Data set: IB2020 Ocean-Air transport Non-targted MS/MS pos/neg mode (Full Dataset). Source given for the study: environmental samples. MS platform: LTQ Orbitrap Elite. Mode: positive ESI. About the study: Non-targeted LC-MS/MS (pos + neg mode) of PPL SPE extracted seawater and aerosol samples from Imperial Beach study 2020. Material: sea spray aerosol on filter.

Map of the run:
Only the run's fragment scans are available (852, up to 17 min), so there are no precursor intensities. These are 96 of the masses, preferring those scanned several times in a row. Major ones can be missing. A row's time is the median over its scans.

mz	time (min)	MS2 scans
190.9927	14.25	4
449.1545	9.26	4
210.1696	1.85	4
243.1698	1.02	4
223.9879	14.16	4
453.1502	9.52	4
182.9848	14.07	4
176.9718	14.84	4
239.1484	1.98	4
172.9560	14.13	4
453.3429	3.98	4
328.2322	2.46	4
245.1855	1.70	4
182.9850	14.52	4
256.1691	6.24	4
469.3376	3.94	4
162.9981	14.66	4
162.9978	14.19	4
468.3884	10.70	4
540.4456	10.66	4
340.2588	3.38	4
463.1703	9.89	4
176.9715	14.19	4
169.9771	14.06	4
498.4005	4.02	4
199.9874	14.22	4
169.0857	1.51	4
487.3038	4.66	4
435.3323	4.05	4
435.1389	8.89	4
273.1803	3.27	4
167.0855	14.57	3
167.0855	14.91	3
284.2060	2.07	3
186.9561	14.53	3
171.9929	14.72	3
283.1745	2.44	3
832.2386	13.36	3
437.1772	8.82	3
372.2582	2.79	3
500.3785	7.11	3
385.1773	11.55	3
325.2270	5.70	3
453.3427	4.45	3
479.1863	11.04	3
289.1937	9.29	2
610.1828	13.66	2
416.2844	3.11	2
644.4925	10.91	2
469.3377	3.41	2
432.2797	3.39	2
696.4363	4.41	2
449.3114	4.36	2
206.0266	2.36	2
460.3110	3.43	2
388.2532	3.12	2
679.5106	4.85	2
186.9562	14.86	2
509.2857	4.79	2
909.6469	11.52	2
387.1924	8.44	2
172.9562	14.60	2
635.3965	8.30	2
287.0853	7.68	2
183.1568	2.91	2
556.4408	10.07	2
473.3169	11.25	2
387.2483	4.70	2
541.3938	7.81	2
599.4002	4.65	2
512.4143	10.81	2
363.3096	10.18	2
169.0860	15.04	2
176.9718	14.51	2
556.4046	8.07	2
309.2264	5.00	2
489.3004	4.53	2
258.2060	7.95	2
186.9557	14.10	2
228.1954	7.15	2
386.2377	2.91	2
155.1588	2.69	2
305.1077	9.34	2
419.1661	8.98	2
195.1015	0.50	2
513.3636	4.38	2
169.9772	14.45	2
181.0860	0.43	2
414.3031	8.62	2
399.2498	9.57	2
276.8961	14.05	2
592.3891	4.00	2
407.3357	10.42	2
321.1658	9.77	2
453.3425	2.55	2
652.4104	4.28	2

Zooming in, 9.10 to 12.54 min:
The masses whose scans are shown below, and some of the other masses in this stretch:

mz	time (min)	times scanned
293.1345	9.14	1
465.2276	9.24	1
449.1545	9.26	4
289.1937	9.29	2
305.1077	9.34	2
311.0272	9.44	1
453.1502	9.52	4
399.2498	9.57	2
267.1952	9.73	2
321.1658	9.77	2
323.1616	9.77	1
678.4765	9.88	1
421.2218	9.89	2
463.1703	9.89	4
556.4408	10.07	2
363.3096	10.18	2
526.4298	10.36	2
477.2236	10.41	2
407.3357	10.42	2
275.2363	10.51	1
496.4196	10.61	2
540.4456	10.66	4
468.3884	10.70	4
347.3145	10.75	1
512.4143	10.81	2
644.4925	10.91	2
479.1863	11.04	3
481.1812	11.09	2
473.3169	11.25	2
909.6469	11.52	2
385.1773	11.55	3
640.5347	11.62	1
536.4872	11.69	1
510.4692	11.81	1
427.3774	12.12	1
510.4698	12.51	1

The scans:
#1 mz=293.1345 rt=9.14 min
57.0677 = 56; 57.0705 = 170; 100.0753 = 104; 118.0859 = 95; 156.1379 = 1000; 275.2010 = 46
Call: Small ions: 118.0859 C5H12NO2+, 100.0753 C5H10NO+. Candidate ion formulas, none certain: C12H25N2O2S2+ 0.13. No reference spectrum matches.

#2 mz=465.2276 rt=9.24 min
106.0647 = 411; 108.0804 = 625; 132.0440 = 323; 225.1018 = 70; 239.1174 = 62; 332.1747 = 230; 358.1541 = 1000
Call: C29H29N4O2+; most likely C29H28N4O2 as [M+H]+. No structure assigned. Confidence 0.99. Likely class: Benzene and substituted derivatives.
Assigned peaks:
m/z 106.0647 C7H8N+
m/z 108.0804 C7H10N+
m/z 132.0440 C8H6NO+
m/z 225.1018 C14H13N2O+
m/z 239.1174 C15H15N2O+
m/z 332.1747 C21H22N3O+
m/z 358.1541 C22H20N3O2+

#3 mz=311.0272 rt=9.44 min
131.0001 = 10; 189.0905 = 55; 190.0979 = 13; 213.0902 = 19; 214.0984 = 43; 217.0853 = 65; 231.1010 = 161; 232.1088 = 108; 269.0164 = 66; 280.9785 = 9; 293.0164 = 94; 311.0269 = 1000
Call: C14H16BrO3+; most likely C14H15BrO3 as [M+H]+. No structure assigned. Confidence 0.94.
Assigned peaks:
m/z 189.0905 C12H13O2+
m/z 213.0902 C14H13O2+
m/z 214.0984 C14H14O2+•
m/z 217.0853 C13H13O3+ loss of CH3Br
m/z 231.1010 C14H15O3+ loss of HBr
m/z 232.1088 C14H16O3+•
m/z 269.0164 C12H14BrO2+ loss of C2H2O
m/z 293.0164 C14H14BrO2+ loss of H2O
m/z 311.0269 C14H16BrO3+ precursor
Ranked candidates for C14H15BrO3 [M+H]+:
0.37 CC(=O)c1c2c(c(Br)c3c1OC(C)C3)OC(C)C2
0.06 CC(=O)c1c2c(c(Br)c3c1OCCC3)OCCC2
0.57 other

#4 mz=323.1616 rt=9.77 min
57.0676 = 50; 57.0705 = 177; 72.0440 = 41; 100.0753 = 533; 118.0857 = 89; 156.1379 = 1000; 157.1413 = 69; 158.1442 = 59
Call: Small ions: 156.1379 C9H18NO+, 118.0857 C5H12NO2+, 100.0753 C5H10NO+. Formula: undetermined. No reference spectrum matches.

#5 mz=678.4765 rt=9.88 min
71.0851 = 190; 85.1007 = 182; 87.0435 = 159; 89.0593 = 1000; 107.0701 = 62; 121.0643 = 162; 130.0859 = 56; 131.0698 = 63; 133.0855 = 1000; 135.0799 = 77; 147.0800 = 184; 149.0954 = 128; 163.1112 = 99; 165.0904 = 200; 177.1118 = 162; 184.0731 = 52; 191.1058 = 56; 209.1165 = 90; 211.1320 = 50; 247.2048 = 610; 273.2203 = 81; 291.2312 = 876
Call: Composition C35H68NO11+; not identified further. Confidence 0.99.
Assigned peaks:
m/z 71.0851 C5H11+
m/z 85.1007 C6H13+
m/z 87.0435 C4H7O2+
m/z 89.0593 C4H9O2+
m/z 107.0701 C4H11O3+
m/z 121.0643 C8H9O+
m/z 131.0698 C6H11O3+
m/z 133.0855 C6H13O3+
m/z 135.0799 C9H11O+
m/z 147.0800 C10H11O+
m/z 149.0954 C10H13O+
m/z 163.1112 C11H15O+
m/z 165.0904 C10H13O2+
m/z 177.1118 C8H17O4+
m/z 191.1058 C12H15O2+
m/z 209.1165 C12H17O3+
m/z 211.1320 C12H19O3+
m/z 247.2048 C17H27O+
m/z 273.2203 C19H29O+
m/z 291.2312 C19H31O2+

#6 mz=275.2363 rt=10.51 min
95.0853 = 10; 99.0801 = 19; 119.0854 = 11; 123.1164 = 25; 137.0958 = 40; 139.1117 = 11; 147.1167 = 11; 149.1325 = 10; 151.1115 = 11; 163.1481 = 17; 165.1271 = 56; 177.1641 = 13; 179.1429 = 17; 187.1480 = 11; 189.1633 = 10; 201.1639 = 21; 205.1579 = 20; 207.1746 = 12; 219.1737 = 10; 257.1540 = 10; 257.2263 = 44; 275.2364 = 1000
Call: Composition C19H31O+; not identified further. Confidence 1.00.
Assigned peaks:
m/z 95.0853 C7H11+
m/z 99.0801 C6H11O+
m/z 119.0854 C9H11+
m/z 123.1164 C9H15+
m/z 137.0958 C9H13O+
m/z 139.1117 C9H15O+
m/z 147.1167 C11H15+
m/z 149.1325 C11H17+
m/z 151.1115 C10H15O+
m/z 163.1481 C12H19+
m/z 165.1271 C11H17O+
m/z 177.1641 C13H21+ loss of C6H10O
m/z 179.1429 C12H19O+ loss of C7H12
m/z 187.1480 C14H19+ loss of C5H12O
m/z 189.1633 C14H21+ loss of C5H10O
m/z 201.1639 C15H21+ loss of C4H10O
m/z 205.1579 C14H21O+ loss of C5H10
m/z 207.1746 C14H23O+ loss of C5H8
m/z 219.1737 C15H23O+ loss of C4H8
m/z 257.2263 C19H29+ loss of H2O
m/z 275.2364 C19H31O+ precursor

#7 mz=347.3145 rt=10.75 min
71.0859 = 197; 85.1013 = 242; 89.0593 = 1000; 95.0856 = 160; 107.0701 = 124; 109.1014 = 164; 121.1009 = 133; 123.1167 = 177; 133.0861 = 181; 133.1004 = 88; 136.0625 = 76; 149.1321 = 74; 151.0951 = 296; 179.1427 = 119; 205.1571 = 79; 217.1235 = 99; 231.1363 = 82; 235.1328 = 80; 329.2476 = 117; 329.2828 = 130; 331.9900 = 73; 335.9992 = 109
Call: C20H43O4+; most likely C20H42O4 as [M+H]+. No structure assigned. Confidence 0.95. Likely class: Organooxygen compounds.
Assigned peaks:
m/z 71.0859 C5H11+
m/z 85.1013 C6H13+
m/z 95.0856 C7H11+
m/z 107.0701 C4H11O3+
m/z 109.1014 C8H13+
m/z 121.1009 C9H13+
m/z 123.1167 C9H15+
m/z 133.1004 C10H13+
m/z 149.1321 C11H17+
m/z 151.0951 C6H15O4+
m/z 179.1427 C12H19O+
Ranked candidates for C20H42O4 [M+H]+:
0.38 2-[2-(2-tetradecoxyethoxy)ethoxy]ethanol, CCCCCCCCCCCCCCOCCOCCOCCO
0.06 2-[2-(2-tetradecan-5-yloxyethoxy)ethoxy]ethanol, CCCCCCCCCC(CCCC)OCCOCCOCCO
0.03 1-[2-[2-(2-hexoxyethoxy)ethoxy]ethoxy]octane, CCCCCCCCOCCOCCOCCOCCCCCC
0.53 other

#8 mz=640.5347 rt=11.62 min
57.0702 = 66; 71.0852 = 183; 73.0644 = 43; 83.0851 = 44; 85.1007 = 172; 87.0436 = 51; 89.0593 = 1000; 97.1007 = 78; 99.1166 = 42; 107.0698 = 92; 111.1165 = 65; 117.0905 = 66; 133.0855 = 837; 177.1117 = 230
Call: C34H74NO9+; most likely C34H70O9 as [M+NH4]+. No structure assigned. Confidence 0.95. Likely class: Organooxygen compounds.
Assigned peaks:
m/z 57.0702 C4H9+
m/z 71.0852 C5H11+
m/z 73.0644 C4H9O+
m/z 83.0851 C6H11+
m/z 85.1007 C6H13+
m/z 87.0436 C4H7O2+
m/z 97.1007 C7H13+
m/z 99.1166 C7H15+
m/z 107.0698 C4H11O3+
m/z 111.1165 C8H15+
m/z 117.0905 C6H13O2+
Ranked candidates for C34H70O9 [M+NH4]+:
0.54 CCCCCCCCCCCCCCCCCCOCCOCCOCCOCCOCCOCCOCCOCCO
0.46 other

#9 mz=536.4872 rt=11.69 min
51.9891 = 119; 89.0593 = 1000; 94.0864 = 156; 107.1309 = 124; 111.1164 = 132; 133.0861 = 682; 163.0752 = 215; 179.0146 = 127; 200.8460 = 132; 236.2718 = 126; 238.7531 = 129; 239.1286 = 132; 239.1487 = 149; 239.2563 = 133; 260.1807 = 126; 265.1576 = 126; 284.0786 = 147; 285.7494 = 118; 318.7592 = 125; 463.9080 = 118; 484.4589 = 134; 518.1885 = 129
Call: Small ions: 111.1164 C8H15+, 89.0593 C4H9O2+. Formula: undetermined. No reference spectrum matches.

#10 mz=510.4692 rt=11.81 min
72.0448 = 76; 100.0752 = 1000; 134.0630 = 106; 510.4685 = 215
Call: Small ions: 100.0752 C5H10NO+. Candidate ion formulas, none certain: C32H64NOS+ 0.39. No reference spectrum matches.

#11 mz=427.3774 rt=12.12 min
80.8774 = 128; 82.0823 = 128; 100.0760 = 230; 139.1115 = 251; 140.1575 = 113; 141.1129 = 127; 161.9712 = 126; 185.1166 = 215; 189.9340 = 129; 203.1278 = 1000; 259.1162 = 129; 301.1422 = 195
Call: C26H51O4+; most likely C26H50O4 as [M+H]+. No structure assigned. Confidence 0.94.
Assigned peaks:
m/z 139.1115 C9H15O+
m/z 185.1166 C10H17O3+
m/z 203.1278 C10H19O4+
Ranked candidates for C26H50O4 [M+H]+:
0.36 Dioctyl sebacate, CCCCCCCCOC(=O)CCCCCCCCC(=O)OCCCCCCCC
0.03 dioctan-2-yl decanedioate, CCCCCCC(C)OC(=O)CCCCCCCCC(=O)OC(C)CCCCCC
0.61 other

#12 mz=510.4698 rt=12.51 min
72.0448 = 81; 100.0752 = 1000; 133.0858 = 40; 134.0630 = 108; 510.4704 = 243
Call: Small ions: 100.0752 C5H10NO+. Candidate ion formulas, none certain: C32H64NOS+ 0.09. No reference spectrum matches.

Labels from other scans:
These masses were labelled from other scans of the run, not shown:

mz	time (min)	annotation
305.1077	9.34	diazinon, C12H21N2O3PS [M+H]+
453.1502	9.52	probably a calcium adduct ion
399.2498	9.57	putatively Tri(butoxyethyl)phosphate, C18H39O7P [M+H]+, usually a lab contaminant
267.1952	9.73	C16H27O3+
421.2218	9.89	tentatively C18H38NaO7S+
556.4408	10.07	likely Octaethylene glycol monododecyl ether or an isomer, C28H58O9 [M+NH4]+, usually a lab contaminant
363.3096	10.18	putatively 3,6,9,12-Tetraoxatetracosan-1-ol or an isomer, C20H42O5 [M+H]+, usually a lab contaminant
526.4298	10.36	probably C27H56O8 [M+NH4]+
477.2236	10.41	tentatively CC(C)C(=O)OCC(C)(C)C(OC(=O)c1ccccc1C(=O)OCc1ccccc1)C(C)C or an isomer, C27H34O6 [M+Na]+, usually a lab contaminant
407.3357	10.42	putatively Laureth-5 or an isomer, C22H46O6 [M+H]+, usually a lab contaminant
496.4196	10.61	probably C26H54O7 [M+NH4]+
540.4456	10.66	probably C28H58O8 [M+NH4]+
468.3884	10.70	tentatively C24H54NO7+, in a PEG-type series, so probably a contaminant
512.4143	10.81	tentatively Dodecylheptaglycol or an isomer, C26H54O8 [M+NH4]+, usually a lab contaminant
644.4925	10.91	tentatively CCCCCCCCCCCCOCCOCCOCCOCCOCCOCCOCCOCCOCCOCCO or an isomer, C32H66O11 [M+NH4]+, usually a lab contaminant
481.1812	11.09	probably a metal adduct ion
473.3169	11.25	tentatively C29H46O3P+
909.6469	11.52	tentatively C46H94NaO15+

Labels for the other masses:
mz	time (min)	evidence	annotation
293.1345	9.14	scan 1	no label
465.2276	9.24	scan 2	probably C29H28N4O2 [M+H]+
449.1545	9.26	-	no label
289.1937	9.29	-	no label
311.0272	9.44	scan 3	probably C14H15BrO3 [M+H]+
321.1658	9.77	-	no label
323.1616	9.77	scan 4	no label
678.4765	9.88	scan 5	C35H68NO11+
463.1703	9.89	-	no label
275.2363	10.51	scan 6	C19H31O+
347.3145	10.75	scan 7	probably C20H42O4 [M+H]+
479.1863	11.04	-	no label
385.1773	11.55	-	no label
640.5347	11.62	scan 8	probably C34H70O9 [M+NH4]+
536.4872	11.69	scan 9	no label
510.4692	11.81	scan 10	no label
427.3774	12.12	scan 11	probably C26H50O4 [M+H]+
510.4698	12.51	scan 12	no label